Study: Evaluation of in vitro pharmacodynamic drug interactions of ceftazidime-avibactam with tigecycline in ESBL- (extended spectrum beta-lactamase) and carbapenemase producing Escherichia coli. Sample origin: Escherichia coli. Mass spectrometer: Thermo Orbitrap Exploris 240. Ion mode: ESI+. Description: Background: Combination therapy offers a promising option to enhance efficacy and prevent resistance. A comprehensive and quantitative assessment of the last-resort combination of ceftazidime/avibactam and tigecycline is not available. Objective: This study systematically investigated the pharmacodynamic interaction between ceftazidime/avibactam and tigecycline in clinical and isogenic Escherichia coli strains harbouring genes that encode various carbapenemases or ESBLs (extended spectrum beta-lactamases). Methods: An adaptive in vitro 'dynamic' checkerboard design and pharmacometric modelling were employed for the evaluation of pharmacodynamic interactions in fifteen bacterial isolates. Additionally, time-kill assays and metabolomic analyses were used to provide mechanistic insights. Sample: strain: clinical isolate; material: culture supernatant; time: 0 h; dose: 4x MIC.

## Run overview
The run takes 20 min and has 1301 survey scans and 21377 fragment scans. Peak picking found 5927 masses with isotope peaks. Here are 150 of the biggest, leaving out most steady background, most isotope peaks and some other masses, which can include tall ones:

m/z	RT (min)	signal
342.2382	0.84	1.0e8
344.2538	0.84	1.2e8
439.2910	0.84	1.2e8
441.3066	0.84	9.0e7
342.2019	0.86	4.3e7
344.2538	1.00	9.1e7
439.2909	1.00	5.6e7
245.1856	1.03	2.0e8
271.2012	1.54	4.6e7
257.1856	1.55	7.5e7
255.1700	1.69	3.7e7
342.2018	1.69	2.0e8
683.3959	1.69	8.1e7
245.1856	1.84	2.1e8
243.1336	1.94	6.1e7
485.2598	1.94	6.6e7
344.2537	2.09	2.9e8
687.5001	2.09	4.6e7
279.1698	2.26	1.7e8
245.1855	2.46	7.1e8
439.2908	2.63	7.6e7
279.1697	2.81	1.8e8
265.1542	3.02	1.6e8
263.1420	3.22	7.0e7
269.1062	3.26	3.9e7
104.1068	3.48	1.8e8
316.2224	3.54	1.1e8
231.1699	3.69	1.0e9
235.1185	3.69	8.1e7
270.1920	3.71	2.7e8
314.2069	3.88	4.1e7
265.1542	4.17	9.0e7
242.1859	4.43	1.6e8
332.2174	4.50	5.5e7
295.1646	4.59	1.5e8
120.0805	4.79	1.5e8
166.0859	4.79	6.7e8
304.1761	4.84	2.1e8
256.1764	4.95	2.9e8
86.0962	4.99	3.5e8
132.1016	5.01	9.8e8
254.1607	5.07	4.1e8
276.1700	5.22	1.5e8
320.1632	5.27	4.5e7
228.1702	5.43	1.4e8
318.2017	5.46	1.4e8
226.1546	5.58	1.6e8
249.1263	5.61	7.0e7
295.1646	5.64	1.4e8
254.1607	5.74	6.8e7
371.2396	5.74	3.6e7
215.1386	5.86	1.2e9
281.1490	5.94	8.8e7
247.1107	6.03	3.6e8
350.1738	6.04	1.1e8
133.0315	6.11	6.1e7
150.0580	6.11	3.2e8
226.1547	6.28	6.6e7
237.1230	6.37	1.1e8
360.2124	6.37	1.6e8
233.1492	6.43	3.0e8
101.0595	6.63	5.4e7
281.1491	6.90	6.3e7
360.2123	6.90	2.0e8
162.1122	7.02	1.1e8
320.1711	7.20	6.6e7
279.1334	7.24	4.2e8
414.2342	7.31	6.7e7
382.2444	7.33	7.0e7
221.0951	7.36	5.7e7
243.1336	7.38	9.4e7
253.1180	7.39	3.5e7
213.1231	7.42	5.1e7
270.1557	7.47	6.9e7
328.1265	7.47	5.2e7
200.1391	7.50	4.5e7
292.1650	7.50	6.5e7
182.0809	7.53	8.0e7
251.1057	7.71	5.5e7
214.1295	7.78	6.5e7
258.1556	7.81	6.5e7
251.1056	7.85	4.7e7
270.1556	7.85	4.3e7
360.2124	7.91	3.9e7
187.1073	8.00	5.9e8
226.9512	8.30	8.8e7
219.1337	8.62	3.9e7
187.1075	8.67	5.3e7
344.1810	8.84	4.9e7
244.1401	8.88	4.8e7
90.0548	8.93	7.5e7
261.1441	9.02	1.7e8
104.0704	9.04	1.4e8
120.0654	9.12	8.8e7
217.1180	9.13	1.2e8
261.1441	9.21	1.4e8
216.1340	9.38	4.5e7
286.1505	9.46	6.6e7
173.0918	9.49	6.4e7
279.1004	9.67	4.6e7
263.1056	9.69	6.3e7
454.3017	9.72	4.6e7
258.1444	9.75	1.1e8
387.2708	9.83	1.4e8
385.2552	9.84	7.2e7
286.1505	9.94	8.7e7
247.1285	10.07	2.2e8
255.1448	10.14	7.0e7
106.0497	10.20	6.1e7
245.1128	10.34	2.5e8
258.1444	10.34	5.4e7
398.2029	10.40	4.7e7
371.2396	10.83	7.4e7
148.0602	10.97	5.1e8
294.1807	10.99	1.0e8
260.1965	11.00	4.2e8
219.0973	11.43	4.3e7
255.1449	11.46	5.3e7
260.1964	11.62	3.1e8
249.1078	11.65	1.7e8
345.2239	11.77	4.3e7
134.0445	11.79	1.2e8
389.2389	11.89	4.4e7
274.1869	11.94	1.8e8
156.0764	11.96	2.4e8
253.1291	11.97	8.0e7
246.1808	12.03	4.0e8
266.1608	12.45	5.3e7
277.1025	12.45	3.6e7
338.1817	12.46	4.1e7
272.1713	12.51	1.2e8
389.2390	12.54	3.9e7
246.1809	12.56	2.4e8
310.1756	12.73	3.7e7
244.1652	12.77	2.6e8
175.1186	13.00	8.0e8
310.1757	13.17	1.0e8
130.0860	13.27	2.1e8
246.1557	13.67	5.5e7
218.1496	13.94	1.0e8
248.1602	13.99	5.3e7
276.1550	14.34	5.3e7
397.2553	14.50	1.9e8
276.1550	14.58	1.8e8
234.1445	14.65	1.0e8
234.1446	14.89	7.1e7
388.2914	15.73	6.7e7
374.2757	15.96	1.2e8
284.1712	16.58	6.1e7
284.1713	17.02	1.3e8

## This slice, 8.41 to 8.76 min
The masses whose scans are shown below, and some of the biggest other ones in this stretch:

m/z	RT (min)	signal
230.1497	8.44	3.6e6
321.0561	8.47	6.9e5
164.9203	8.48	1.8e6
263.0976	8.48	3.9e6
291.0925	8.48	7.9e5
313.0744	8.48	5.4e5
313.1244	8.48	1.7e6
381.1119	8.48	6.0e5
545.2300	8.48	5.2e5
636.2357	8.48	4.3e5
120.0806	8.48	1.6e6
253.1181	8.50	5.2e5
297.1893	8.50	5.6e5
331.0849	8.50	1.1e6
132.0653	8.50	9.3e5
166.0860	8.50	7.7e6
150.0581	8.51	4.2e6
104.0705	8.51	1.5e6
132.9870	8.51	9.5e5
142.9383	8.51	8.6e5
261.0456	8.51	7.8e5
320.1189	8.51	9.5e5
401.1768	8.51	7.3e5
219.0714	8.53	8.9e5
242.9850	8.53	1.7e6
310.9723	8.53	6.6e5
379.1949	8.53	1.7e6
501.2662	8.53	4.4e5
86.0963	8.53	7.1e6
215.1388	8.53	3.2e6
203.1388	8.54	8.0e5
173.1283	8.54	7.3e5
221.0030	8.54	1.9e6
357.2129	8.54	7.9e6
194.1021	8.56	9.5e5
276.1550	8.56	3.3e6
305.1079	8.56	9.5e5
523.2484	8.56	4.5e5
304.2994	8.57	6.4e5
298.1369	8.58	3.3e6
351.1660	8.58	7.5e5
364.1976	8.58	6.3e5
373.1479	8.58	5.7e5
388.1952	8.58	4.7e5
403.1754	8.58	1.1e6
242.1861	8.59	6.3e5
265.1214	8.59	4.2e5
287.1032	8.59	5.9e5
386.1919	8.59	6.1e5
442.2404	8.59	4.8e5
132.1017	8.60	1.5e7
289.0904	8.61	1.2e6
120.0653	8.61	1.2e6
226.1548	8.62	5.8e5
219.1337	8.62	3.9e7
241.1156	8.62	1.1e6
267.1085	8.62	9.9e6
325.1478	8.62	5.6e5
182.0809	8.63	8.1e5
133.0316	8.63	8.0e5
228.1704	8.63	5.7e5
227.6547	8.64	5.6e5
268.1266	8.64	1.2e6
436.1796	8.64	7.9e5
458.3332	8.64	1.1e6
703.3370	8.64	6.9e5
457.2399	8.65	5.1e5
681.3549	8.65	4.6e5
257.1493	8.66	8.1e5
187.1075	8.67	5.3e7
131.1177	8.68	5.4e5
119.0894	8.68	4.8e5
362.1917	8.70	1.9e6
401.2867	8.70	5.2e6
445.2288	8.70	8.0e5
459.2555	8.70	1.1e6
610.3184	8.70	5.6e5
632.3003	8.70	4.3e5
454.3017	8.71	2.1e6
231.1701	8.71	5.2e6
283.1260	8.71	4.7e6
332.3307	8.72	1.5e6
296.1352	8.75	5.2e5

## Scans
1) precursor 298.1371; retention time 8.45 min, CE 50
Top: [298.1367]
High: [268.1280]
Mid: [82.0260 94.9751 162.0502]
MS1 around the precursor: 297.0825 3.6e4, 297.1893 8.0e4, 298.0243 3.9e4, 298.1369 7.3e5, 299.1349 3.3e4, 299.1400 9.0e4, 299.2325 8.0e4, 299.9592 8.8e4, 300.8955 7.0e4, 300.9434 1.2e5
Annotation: Ion formula C11H21N3NaO5+; adduct and structure open. A better scan would help confirm this.

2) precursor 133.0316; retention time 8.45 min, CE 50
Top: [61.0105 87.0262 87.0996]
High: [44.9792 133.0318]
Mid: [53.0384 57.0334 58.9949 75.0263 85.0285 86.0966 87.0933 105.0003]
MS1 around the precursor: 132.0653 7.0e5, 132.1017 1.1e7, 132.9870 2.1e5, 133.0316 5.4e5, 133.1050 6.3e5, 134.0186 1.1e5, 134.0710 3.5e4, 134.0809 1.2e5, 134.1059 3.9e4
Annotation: Mass differences fit CH2O2 to 87.0262. Fragments with one fitting formula: 85.0285 C4H5O2+, 57.0334 C3H5O+, 53.0384 C4H5+. The spectrum may be mixed.

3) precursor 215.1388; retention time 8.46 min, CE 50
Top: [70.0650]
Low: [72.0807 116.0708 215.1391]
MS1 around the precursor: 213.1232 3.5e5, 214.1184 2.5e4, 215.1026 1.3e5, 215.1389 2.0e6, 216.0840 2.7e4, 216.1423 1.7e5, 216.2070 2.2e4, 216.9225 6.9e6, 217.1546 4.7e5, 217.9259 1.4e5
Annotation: [M+H]+ of C10H18N2O3; probably H-Pro-Val-OH, CC(C)C(NC(=O)C1CCCN1)C(=O)O or a near isomer. Likely class: Carboxylic acids and derivatives.
Peak assignments: 215.1391: C10H19N2O3+ (precursor) | 70.0650: C4H8N+

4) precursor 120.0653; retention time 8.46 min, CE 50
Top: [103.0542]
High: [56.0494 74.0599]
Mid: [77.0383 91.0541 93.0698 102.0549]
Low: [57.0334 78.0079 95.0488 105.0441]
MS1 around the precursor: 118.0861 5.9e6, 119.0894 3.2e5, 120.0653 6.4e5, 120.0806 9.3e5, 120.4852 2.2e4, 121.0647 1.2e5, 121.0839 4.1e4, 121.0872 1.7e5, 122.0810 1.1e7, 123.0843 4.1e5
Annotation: Ion formula C4H10NO3+; adduct and structure open. The spectrum may be mixed.

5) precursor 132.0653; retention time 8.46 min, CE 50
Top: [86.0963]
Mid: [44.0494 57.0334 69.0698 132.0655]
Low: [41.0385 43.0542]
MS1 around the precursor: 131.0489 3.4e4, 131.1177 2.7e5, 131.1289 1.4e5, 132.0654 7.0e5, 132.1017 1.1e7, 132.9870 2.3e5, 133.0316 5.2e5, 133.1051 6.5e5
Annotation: Ion formula C5H10NO3+; adduct and structure open. Some main peaks are unassigned, so the spectrum may be mixed. The spectrum may be mixed.

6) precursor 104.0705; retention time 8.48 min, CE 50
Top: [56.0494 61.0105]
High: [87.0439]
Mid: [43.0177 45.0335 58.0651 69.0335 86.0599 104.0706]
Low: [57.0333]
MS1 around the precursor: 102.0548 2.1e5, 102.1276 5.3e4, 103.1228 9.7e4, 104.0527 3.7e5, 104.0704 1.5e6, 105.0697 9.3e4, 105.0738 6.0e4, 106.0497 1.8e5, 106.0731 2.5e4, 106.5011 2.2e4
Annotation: Likely formula C4H9NO2 ([M+H]+, ion C4H10NO2+).
Peak assignments: 104.0706: C4H10NO2+ (precursor) | 87.0439: C4H7O2+ | 86.0599: C4H8NO+ | 69.0335: C4H5O+ | 58.0651: C3H8N+ | 56.0494: C3H6N+ | 45.0335: C2H5O+ | 43.0177: C2H3O+
Possible structures for C4H9NO2 [M+H]+ (probability): (3-aminooxetan-3-yl)methanol, NC1(CO)COC1: 0.11 | none of these: 0.89

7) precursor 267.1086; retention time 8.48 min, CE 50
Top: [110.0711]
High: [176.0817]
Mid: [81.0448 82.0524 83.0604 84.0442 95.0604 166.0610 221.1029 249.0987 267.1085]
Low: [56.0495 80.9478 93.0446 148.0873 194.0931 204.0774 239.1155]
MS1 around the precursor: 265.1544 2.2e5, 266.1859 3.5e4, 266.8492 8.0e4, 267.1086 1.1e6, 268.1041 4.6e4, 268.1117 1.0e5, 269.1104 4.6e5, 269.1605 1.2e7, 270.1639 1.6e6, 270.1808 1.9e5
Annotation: [M+H]+ of C11H14N4O4; a weak lead is O=C1CCC(C(=O)NC(Cc2cnc[nH]2)C(=O)O)N1 or something close to it.
Peak assignments: 267.1085: C11H15N4O4+ (precursor) | 249.0987: C11H13N4O3+ | 221.1029: C10H13N4O2+ | 204.0774: C10H10N3O2+ | 176.0817: C9H10N3O+ | 166.0610: C7H8N3O2+ | 148.0873: C8H10N3+ | 110.0711: C5H8N3+ | 95.0604: C5H7N2+ | 84.0442: C4H6NO+ | 83.0604: C4H7N2+ | 81.0448: C4H5N2+
Possible structures for C11H14N4O4 [M+H]+ (probability): O=C1CCC(C(=O)NC(Cc2cnc[nH]2)C(=O)O)N1: 0.36 | none of these: 0.64

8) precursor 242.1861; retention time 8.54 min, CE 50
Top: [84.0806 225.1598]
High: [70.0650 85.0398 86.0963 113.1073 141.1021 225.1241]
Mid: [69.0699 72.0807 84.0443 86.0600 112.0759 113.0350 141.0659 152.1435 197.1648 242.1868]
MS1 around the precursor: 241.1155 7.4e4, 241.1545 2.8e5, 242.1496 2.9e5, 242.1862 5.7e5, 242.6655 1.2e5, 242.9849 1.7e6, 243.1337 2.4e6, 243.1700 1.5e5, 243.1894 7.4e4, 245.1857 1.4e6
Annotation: Likely formula C12H23N3O2 ([M+H]+, ion C12H24N3O2+).
Peak assignments: 242.1868: C12H24N3O2+ (precursor) | 225.1598: C12H21N2O2+ | 197.1648: C11H21N2O+ | 152.1435: C10H18N+ | 141.1021: C7H13N2O+ | 141.0659: C6H9N2O2+ | 113.1073: C6H13N2+ | 113.0350: C4H5N2O2+ | 112.0759: C6H10NO+ | 86.0963: C5H12N+ | 86.0600: C4H8NO+ | 85.0398: C3H5N2O+ | 84.0806: C5H10N+ | 84.0443: C4H6NO+ | 72.0807: C4H10N+ | 70.0650: C4H8N+ | 69.0699: C5H9+
Possible structures for C12H23N3O2 [M+H]+ (probability): 3-(4-aminobutyl)-6-(2-methylpropyl)piperazine-2,5-dione, CC(C)CC1NC(=O)C(CCCCN)NC1=O: 0.34 | 3-(4-aminobutyl)-6-[(2S)-butan-2-yl]piperazine-2,5-dione, CCC(C)C1NC(=O)C(CCCCN)NC1=O (in silico): 0.12 | none of these: 0.54

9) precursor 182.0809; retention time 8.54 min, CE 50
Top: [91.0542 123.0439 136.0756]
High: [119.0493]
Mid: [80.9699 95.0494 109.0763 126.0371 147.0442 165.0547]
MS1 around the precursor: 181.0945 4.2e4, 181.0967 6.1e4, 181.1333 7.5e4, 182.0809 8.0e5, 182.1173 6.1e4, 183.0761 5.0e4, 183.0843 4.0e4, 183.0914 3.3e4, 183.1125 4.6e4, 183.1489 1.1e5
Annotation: Putatively Tyrosine (C9H11NO3, [M+H]+): NC(Cc1ccc(O)cc1)C(=O)O Regioisomers cannot be ruled out by MS2. Belongs to Carboxylic acids and derivatives.
Peak assignments: 165.0547: C9H9O3+ | 147.0442: C9H7O2+ | 136.0756: C8H10NO+ | 123.0439: C7H7O2+ | 119.0493: C8H7O+ | 95.0494: C6H7O+ | 91.0542: C7H7+

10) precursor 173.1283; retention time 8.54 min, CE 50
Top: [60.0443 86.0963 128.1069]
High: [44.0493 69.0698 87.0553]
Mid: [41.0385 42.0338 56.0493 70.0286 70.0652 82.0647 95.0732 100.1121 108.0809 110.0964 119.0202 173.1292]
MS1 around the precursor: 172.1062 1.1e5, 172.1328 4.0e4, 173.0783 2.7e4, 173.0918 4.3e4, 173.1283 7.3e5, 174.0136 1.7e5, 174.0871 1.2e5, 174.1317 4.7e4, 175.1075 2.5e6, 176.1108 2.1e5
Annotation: Ion formula C8H17N2O2+; adduct and structure open.
Peak assignments: 173.1292: C8H17N2O2+ (precursor) | 128.1069: C7H14NO+ | 110.0964: C7H12N+ | 108.0809: C7H10N+ | 100.1121: C6H14N+ | 87.0553: C3H7N2O+ | 86.0963: C5H12N+ | 82.0647: C5H8N+ | 70.0652: C4H8N+ | 70.0286: C3H4NO+ | 69.0698: C5H9+ | 60.0443: C2H6NO+ | 56.0493: C3H6N+ | 44.0493: C2H6N+ | 42.0338: C2H4N+ | 41.0385: C3H5+

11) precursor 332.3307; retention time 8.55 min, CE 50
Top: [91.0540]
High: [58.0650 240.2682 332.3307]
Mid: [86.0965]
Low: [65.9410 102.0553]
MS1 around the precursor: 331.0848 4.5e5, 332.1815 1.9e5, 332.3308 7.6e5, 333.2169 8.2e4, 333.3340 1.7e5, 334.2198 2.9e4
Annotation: Ion formula C23H42N+; adduct and structure open. Likely class: Benzene and substituted derivatives.
Peak assignments: 332.3307: C23H42N+ (precursor) | 240.2682: C16H34N+ | 91.0540: C7H7+ | 86.0965: C5H12N+ | 58.0650: C3H8N+

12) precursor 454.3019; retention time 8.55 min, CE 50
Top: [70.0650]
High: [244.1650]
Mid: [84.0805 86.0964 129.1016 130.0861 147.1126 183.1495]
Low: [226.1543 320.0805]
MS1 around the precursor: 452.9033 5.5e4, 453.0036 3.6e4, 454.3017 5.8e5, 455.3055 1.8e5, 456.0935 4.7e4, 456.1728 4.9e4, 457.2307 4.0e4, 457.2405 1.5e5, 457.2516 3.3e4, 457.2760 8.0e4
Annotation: Likely formula C22H39N5O5 ([M+H]+, ion C22H40N5O5+).
Peak assignments: 244.1650: C11H22N3O3+ | 183.1495: C10H19N2O+ | 147.1126: C6H15N2O2+ | 130.0861: C6H12NO2+ | 129.1016: C6H13N2O+ | 86.0964: C5H12N+ | 84.0805: C5H10N+ | 70.0650: C4H8N+
Possible structures for C22H39N5O5 [M+H]+ (probability): CCC(C)C(N)C(=O)N1CCCC1C(=O)N1CCCC1C(=O)NC(CCCCN)C(=O)O (in silico): 0.20 | none of these: 0.80

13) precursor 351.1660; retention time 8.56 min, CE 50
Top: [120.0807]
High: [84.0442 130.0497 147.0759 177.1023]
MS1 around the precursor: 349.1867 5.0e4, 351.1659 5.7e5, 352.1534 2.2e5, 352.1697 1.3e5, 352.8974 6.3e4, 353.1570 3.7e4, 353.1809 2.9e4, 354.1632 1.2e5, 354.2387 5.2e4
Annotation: Likely formula C16H22N4O5 ([M+H]+, ion C16H23N4O5+).
Peak assignments: 177.1023: C10H13N2O+ | 147.0759: C5H11N2O3+ | 130.0497: C5H8NO3+ | 120.0807: C8H10N+ | 84.0442: C4H6NO+
Possible structures for C16H22N4O5 [M+H]+ (probability): Gly-Phe-Gln, NCC(=O)NC(Cc1ccccc1)C(=O)NC(CCC(N)=O)C(=O)O: 0.15 | Phe-Gly-Gln, NC(=O)CCC(NC(=O)CNC(=O)C(N)Cc1ccccc1)C(=O)O: 0.06 | none of these: 0.79

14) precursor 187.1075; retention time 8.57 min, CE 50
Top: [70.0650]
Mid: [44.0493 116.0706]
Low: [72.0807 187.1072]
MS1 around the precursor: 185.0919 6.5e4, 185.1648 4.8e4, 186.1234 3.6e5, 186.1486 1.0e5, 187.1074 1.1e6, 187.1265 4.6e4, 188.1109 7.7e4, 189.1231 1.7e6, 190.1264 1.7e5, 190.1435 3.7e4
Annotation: Likely formula C8H14N2O3 ([M+H]+, ion C8H15N2O3+). Likely class: Carboxylic acids and derivatives.
Peak assignments: 187.1072: C8H15N2O3+ (precursor) | 116.0706: C5H10NO2+ | 70.0650: C4H8N+ | 44.0493: C2H6N+
Possible structures for C8H14N2O3 [M+H]+ (probability): Alanyl-proline, CC(N)C(=O)N1CCCC1C(=O)O: 0.37 | none of these: 0.63

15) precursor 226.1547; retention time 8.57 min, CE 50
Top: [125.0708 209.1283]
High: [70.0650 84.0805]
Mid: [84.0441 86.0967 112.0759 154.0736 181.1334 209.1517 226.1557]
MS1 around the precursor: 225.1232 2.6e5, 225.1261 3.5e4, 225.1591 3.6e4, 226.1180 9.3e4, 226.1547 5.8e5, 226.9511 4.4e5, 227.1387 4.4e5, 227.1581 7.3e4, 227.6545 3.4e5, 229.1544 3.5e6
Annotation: Likely formula C11H19N3O2 ([M+H]+, ion C11H20N3O2+). Likely class: Carboxylic acids and derivatives.
Peak assignments: 226.1557: C11H20N3O2+ (precursor) | 209.1283: C11H17N2O2+ | 181.1334: C10H17N2O+ | 154.0736: C7H10N2O2+• | 125.0708: C6H9N2O+ | 112.0759: C6H10NO+ | 86.0967: C5H12N+ | 84.0805: C5H10N+ | 84.0441: C4H6NO+ | 70.0650: C4H8N+

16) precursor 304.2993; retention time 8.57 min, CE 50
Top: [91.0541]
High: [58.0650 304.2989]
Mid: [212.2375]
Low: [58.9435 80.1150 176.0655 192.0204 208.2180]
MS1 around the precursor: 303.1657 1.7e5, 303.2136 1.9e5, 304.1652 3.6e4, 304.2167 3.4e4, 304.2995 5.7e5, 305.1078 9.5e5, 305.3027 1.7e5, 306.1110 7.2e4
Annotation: Ion formula C21H38N+; adduct and structure open.
Peak assignments: 304.2989: C21H38N+ (precursor) | 212.2375: C14H30N+ | 91.0541: C7H7+ | 58.0650: C3H8N+

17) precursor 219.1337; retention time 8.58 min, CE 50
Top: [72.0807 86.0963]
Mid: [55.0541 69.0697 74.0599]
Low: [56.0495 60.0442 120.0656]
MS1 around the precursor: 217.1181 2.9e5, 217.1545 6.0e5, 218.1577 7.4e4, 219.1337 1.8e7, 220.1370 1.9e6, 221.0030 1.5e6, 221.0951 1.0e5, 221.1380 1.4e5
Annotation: Level 3: related to the [M+H]+ ion of gamma-Glutamyl-2-aminobutyric acid, CCC(NC(=O)CCC(N)C(=O)O)C(=O)O, with +H2 -O (-13.9793 Da). Likely C9H18N2O4, observed as [M+H]+. The scaffold is a hypothesis.
Peak assignments: 120.0656: C4H10NO3+ | 86.0963: C5H12N+ | 74.0599: C3H8NO+ | 72.0807: C4H10N+ | 69.0697: C5H9+ | 60.0442: C2H6NO+ | 56.0495: C3H6N+

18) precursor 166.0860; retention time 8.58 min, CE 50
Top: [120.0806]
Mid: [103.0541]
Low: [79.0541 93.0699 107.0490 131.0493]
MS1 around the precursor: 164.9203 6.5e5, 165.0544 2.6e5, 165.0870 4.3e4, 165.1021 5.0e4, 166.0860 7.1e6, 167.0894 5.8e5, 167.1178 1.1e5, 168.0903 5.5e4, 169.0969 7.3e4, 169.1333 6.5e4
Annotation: Level 2: Phenylalanine | C9H11NO2 | [M+H]+ | C(N)(Cc1ccccc1)C(=O)O.
Peak assignments: 131.0493: C9H7O+ | 120.0806: C8H10N+ | 107.0490: C7H7O+ | 103.0541: C8H7+ | 93.0699: C7H9+ | 79.0541: C6H7+

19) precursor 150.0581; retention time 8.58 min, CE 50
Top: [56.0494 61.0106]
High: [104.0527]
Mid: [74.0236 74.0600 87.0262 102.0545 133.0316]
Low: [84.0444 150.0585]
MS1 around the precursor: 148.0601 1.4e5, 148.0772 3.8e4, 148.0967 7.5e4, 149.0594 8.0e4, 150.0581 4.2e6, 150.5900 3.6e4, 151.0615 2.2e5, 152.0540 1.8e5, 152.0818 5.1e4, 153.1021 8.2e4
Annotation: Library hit: Methionine; C5H11NO2S; [M+H]+; CSCCC(N)C(=O)O. Stereochemistry is not determined. Class: Carboxylic acids and derivatives.
Peak assignments: 150.0585: C5H12NO2S+ (precursor) | 133.0316: C5H9O2S+ | 104.0527: C4H10NS+ | 102.0545: C4H8NO2+ | 87.0262: C4H7S+ | 84.0444: C4H6NO+ | 74.0600: C3H8NO+ | 74.0236: C2H4NO2+ | 61.0106: C2H5S+ | 56.0494: C3H6N+

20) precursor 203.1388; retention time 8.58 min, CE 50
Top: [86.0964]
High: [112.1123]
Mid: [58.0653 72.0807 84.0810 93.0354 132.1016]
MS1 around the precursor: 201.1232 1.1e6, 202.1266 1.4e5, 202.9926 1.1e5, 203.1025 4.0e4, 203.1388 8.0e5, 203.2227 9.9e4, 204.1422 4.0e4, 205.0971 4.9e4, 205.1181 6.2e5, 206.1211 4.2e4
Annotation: Likely formula C9H18N2O3 ([M+H]+, ion C9H19N2O3+). Likely class: Carboxylic acids and derivatives.
Peak assignments: 132.1016: C6H14NO2+ | 112.1123: C7H14N+ | 86.0964: C5H12N+ | 84.0810: C5H10N+ | 72.0807: C4H10N+ | 58.0653: C3H8N+
Possible structures for C9H18N2O3 [M+H]+ (probability): Ala-Leu, CC(C)CC(NC(=O)C(C)N)C(=O)O: 0.14 | Ala-Ile, CCC(C)C(NC(=O)C(C)N)C(=O)O: 0.14 | none of these: 0.72

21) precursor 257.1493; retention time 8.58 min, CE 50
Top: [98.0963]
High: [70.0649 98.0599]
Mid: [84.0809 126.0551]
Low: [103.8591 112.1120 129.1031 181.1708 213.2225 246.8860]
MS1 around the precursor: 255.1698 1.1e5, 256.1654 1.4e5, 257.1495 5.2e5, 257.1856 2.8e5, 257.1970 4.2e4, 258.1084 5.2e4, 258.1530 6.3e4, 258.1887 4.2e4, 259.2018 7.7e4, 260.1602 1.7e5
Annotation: Likely formula C12H20N2O4 ([M+H]+, ion C12H21N2O4+). Likely class: Carboxylic acids and derivatives.
Peak assignments: 126.0551: C6H8NO2+ | 112.1120: C7H14N+ | 98.0963: C6H12N+ | 98.0599: C5H8NO+ | 84.0809: C5H10N+ | 70.0649: C4H8N+
Possible structures for C12H20N2O4 [M+H]+ (probability): CCC(C)C(NC(=O)CN1CCCC1=O)C(=O)O: 0.10 | CC(C)CC(NC(=O)C1CCCN1C=O)C(=O)O (in silico): 0.06 | CCC(C)C(NC(=O)C1CCCN1C=O)C(=O)O (in silico): 0.05 | CC(C)CC(NC(=O)CN1CCCC1=O)C(=O)O: 0.03 | none of these: 0.76

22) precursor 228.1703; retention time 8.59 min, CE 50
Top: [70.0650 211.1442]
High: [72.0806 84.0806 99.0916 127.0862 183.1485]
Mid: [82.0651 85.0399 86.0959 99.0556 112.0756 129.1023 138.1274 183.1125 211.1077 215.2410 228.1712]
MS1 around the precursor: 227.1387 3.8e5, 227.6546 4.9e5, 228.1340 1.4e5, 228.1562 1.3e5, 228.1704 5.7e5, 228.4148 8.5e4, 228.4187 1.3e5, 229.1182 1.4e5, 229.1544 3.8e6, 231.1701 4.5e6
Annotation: Ion formula C11H22N3O2+; adduct and structure open.
Peak assignments: 228.1712: C11H22N3O2+ (precursor) | 211.1442: C11H19N2O2+ | 183.1485: C10H19N2O+ | 183.1125: C9H15N2O2+ | 138.1274: C9H16N+ | 129.1023: C6H13N2O+ | 127.0862: C6H11N2O+ | 112.0756: C6H10NO+ | 99.0916: C5H11N2+ | 99.0556: C4H7N2O+ | 86.0959: C5H12N+ | 85.0399: C3H5N2O+ | 84.0806: C5H10N+ | 82.0651: C5H8N+ | 72.0806: C4H10N+ | 70.0650: C4H8N+
Possible structures for C11H21N3O2 [M+H]+ (probability): CC(C)CC1NC(=O)C(CCCN)NC1=O (in silico): 0.07 | 3-(4-aminobutyl)-6-propan-2-ylpiperazine-2,5-dione, CC(C)C1NC(=O)C(CCCCN)NC1=O (in silico): 0.04 | none of these: 0.89

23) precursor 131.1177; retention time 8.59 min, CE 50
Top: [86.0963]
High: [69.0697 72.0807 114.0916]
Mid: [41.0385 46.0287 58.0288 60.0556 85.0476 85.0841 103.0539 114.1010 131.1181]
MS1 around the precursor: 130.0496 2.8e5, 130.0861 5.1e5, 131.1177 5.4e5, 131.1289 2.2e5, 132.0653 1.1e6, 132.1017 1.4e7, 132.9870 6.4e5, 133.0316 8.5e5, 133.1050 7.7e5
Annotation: Likely formula C6H14N2O ([M+H]+, ion C6H15N2O+).
Peak assignments: 131.1181: C6H15N2O+ (precursor) | 114.0916: C6H12NO+ | 86.0963: C5H12N+ | 72.0807: C4H10N+ | 69.0697: C5H9+ | 58.0288: C2H4NO+ | 46.0287: CH4NO+ | 41.0385: C3H5+
Possible structures for C6H14N2O [M+H]+ (probability): N-(5-aminopentyl)formamide, NCCCCCNC=O: 0.45 | none of these: 0.55

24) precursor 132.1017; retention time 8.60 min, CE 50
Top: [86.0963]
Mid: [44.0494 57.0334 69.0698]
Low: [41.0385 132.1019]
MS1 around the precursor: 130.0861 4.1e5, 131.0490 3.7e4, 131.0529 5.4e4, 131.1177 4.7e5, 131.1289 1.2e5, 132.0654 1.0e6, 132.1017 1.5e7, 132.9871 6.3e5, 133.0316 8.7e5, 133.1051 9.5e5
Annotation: Ion formula C6H14NO2+; adduct and structure open. May be an in-source fragment.
Peak assignments: 132.1019: C6H14NO2+ (precursor) | 86.0963: C5H12N+ | 69.0698: C5H9+ | 57.0334: C3H5O+ | 44.0494: C2H6N+

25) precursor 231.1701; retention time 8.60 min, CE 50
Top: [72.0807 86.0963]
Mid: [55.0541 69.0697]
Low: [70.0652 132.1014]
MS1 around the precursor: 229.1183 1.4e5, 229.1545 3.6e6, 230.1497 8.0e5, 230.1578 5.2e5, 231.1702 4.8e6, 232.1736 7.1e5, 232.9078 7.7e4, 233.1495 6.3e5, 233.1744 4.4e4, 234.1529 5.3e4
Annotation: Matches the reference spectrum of ValylIsoleucine. Formula C11H22N2O3, ion [M+H]+, structure OC(=O)C(NC(=O)C(N)C(C)C)C(C)CC. Stereochemistry is not determined.
Peak assignments: 132.1014: C6H14NO2+ | 86.0963: C5H12N+ | 72.0807: C4H10N+ | 70.0652: C4H8N+ | 55.0541: C4H7+

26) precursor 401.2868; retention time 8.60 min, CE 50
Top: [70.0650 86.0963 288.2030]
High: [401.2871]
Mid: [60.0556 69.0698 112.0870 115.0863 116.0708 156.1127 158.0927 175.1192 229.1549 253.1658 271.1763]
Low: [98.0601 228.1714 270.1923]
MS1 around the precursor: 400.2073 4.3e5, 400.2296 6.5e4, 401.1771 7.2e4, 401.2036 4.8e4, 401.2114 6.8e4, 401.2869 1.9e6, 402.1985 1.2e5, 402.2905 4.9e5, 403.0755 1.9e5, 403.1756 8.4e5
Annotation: isoleucylleucylarginine, CCC(C)C(N)C(=O)NC(CC(C)C)C(=O)NC(CCCN=C(N)N)C(=O)O or a close isomer (C18H36N6O4, [M+H]+). Likely class: Polypeptides.
Peak assignments: 401.2871: C18H37N6O4+ (precursor) | 288.2030: C12H26N5O3+ | 271.1763: C12H23N4O3+ | 270.1923: C12H24N5O2+ | 253.1658: C12H21N4O2+ | 229.1549: C11H21N2O3+ | 175.1192: C6H15N4O2+ | 158.0927: C6H12N3O2+ | 156.1127: C7H14N3O+ | 116.0708: C5H10NO2+ | 115.0863: C5H11N2O+ | 112.0870: C5H10N3+ | 86.0963: C5H12N+ | 70.0650: C4H8N+ | 69.0698: C5H9+

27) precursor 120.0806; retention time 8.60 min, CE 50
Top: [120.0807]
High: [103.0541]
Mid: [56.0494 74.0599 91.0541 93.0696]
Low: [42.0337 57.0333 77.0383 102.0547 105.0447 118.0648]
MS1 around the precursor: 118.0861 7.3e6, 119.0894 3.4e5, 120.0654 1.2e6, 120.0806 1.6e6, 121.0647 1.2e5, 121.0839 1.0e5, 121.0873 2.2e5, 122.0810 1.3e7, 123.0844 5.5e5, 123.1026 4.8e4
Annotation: Ion formula C8H10N+; adduct and structure open. May be an in-source fragment.
Peak assignments: 120.0807: C8H10N+ (precursor) | 103.0541: C8H7+ | 93.0696: C7H9+ | 91.0541: C7H7+ | 77.0383: C6H5+ | 56.0494: C3H6N+

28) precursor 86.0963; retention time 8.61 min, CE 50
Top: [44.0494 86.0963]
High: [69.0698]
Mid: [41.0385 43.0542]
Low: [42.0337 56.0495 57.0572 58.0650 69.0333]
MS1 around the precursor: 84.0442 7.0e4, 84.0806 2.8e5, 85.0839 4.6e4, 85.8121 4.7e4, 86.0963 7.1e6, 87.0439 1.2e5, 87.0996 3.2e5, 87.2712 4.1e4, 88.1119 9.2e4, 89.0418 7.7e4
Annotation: Ion formula C5H12N+; adduct and structure open. May be an in-source fragment.
Peak assignments: 86.0963: C5H12N+ (precursor) | 69.0698: C5H9+ | 44.0494: C2H6N+ | 43.0542: C3H7+ | 42.0337: C2H4N+ | 41.0385: C3H5+

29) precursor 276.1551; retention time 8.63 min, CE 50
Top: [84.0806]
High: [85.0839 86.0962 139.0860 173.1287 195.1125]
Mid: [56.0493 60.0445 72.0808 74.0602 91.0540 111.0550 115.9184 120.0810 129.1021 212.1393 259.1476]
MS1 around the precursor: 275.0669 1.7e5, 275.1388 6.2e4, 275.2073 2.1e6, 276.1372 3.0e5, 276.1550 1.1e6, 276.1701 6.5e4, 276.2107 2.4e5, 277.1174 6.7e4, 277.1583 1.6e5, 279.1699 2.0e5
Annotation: Likely formula C11H21N3O5 ([M+H]+, ion C11H22N3O5+).
Peak assignments: 212.1393: C10H18N3O2+ | 195.1125: C10H15N2O2+ | 173.1287: C8H17N2O2+ | 139.0860: C7H11N2O+ | 129.1021: C6H13N2O+ | 120.0810: C8H10N+ | 111.0550: C5H7N2O+ | 91.0540: C7H7+ | 86.0962: C5H12N+ | 84.0806: C5H10N+ | 74.0602: C3H8NO+ | 72.0808: C4H10N+ | 60.0445: C2H6NO+ | 56.0493: C3H6N+

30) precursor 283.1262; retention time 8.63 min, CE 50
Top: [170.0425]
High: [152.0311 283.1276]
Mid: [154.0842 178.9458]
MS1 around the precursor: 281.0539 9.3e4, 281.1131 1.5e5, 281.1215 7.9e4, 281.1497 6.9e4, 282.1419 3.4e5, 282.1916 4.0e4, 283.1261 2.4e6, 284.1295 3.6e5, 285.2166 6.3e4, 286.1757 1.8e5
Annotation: Likely formula C11H20N2O5 ([M+Na]+, ion C11H20N2NaO5+).
Peak assignments: 283.1276: C11H20N2NaO5+ (precursor) | 170.0425: C5H9NNaO4+ | 154.0842: C6H13NNaO2+ | 152.0311: C5H7NNaO3+

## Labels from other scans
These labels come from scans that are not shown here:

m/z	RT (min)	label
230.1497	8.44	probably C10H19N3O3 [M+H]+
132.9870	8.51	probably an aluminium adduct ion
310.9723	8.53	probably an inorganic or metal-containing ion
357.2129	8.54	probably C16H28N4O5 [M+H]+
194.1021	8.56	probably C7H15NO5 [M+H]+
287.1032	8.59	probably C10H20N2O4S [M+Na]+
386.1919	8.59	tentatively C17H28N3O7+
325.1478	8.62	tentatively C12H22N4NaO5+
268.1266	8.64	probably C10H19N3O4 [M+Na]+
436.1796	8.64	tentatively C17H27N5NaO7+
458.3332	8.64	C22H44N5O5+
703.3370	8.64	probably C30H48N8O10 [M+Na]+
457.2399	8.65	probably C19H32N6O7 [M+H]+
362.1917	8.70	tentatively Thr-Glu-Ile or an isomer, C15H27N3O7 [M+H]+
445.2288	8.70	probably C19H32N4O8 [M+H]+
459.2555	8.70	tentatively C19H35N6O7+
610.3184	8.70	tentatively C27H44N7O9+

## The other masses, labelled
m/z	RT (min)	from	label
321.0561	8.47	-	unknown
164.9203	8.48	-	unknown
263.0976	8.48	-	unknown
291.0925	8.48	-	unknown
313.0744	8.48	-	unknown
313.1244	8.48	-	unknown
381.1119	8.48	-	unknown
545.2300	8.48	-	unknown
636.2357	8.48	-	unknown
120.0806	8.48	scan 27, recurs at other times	C8H10N+ (perhaps background, or a peak's tail)
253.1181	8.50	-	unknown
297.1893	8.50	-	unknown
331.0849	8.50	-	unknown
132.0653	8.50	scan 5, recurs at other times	probably C5H10NO3+ (the spectrum may be mixed) (perhaps background, or a peak's tail)
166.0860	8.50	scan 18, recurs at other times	putatively Phenylalanine, C9H11NO2 [M+H]+ (perhaps background, or a peak's tail)
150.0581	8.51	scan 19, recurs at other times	putatively Methionine, C5H11NO2S [M+H]+ (perhaps background, or a peak's tail)
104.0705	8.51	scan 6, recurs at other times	probably C4H9NO2 [M+H]+ (perhaps background, or a peak's tail)
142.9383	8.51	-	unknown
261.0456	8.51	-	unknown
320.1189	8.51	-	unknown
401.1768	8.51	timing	probably [M+2Na-H]+ of the molecule that gives 357.2129 (C16H28N4O5)
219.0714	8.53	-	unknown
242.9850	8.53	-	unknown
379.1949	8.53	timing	probably [M+Na]+ of the molecule that gives 357.2129 (C16H28N4O5)
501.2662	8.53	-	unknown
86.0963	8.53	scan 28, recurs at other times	C5H12N+ (perhaps background, or a peak's tail)
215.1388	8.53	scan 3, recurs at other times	likely H-Pro-Val-OH or an isomer, C10H18N2O3 [M+H]+ (perhaps background, or a peak's tail)
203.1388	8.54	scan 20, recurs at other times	probably C9H18N2O3 [M+H]+ (perhaps background, or a peak's tail)
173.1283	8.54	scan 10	C8H17N2O2+
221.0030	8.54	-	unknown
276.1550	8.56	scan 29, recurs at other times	probably C11H21N3O5 [M+H]+ (perhaps background, or a peak's tail)
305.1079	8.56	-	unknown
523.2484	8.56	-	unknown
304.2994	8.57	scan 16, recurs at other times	C21H38N+ (perhaps background, or a peak's tail)
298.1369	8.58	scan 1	probably C11H21N3NaO5+
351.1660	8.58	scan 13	probably C16H22N4O5 [M+H]+
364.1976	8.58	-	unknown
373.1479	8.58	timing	probably [M+Na]+ of the molecule that gives 351.1660 (C16H22N4O5)
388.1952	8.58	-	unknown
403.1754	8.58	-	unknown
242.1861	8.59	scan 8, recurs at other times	probably C12H23N3O2 [M+H]+ (perhaps background, or a peak's tail)
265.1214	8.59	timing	probably [M+H]+ of the molecule that gives 287.1032 (C10H20N2O4S)
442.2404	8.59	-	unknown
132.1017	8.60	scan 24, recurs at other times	C6H14NO2+ (perhaps background, or a peak's tail)
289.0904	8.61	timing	probably [M+Na]+ of the molecule that gives 267.1085 (tentatively O=C1CCC(C(=O)NC(Cc2cnc[nH]2)C(=O)O)N1 or an isomer)
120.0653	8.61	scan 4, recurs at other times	probably C4H10NO3+ (the spectrum may be mixed) (perhaps background, or a peak's tail)
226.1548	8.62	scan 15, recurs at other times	probably C11H19N3O2 [M+H]+ (perhaps background, or a peak's tail)
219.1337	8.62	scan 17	probably C9H18N2O4 [M+H]+
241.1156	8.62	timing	probably [M+Na]+ of the molecule that gives 219.1337 (C9H18N2O4)
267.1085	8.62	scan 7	tentatively O=C1CCC(C(=O)NC(Cc2cnc[nH]2)C(=O)O)N1 or an isomer, C11H14N4O4 [M+H]+
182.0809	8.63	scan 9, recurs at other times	putatively Tyrosine, C9H11NO3 [M+H]+ (perhaps background, or a peak's tail)
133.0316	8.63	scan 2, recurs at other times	unknown (perhaps background, or a peak's tail)
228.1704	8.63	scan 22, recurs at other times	C11H22N3O2+ (perhaps background, or a peak's tail)
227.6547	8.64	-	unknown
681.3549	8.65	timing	probably [M+H]+ of the molecule that gives 703.3370 (C30H48N8O10)
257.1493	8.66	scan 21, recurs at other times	probably C12H20N2O4 [M+H]+ (perhaps background, or a peak's tail)
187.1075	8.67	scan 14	probably C8H14N2O3 [M+H]+
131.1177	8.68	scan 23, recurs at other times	probably C6H14N2O [M+H]+ (perhaps background, or a peak's tail)
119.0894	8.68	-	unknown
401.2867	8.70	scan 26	isoleucylleucylarginine or an isomer, C18H36N6O4 [M+H]+
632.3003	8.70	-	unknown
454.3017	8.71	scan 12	probably C22H39N5O5 [M+H]+
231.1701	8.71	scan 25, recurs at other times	putatively ValylIsoleucine or an isomer, C11H22N2O3 [M+H]+ (perhaps background, or a peak's tail)
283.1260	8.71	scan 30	probably C11H20N2O5 [M+Na]+
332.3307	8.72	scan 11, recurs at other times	C23H42N+ (perhaps background, or a peak's tail)
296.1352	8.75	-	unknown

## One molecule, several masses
- At 8.54 min, 3 masses probably come from one molecule, C16H28N4O5: 357.2129 [M+H]+, 379.1949 [M+Na]+ and 401.1768 [M+2Na-H]+.
- At 8.58 min, 2 masses probably come from one molecule, C16H22N4O5: 351.1660 [M+H]+ and 373.1479 [M+Na]+.
- At 8.59 min, 2 masses probably come from one molecule, C10H20N2O4S: 287.1032 [M+Na]+ and 265.1214 [M+H]+.
- At 8.62 min, 2 masses probably come from one molecule, tentatively O=C1CCC(C(=O)NC(Cc2cnc[nH]2)C(=O)O)N1 or an isomer (C11H14N4O4): 267.1085 [M+H]+ and 289.0904 [M+Na]+.
- At 8.62 min, 2 masses probably come from one molecule, C9H18N2O4: 219.1337 [M+H]+ and 241.1156 [M+Na]+.
- At 8.64 min, 2 masses probably come from one molecule, C30H48N8O10: 703.3370 [M+Na]+ and 681.3549 [M+H]+.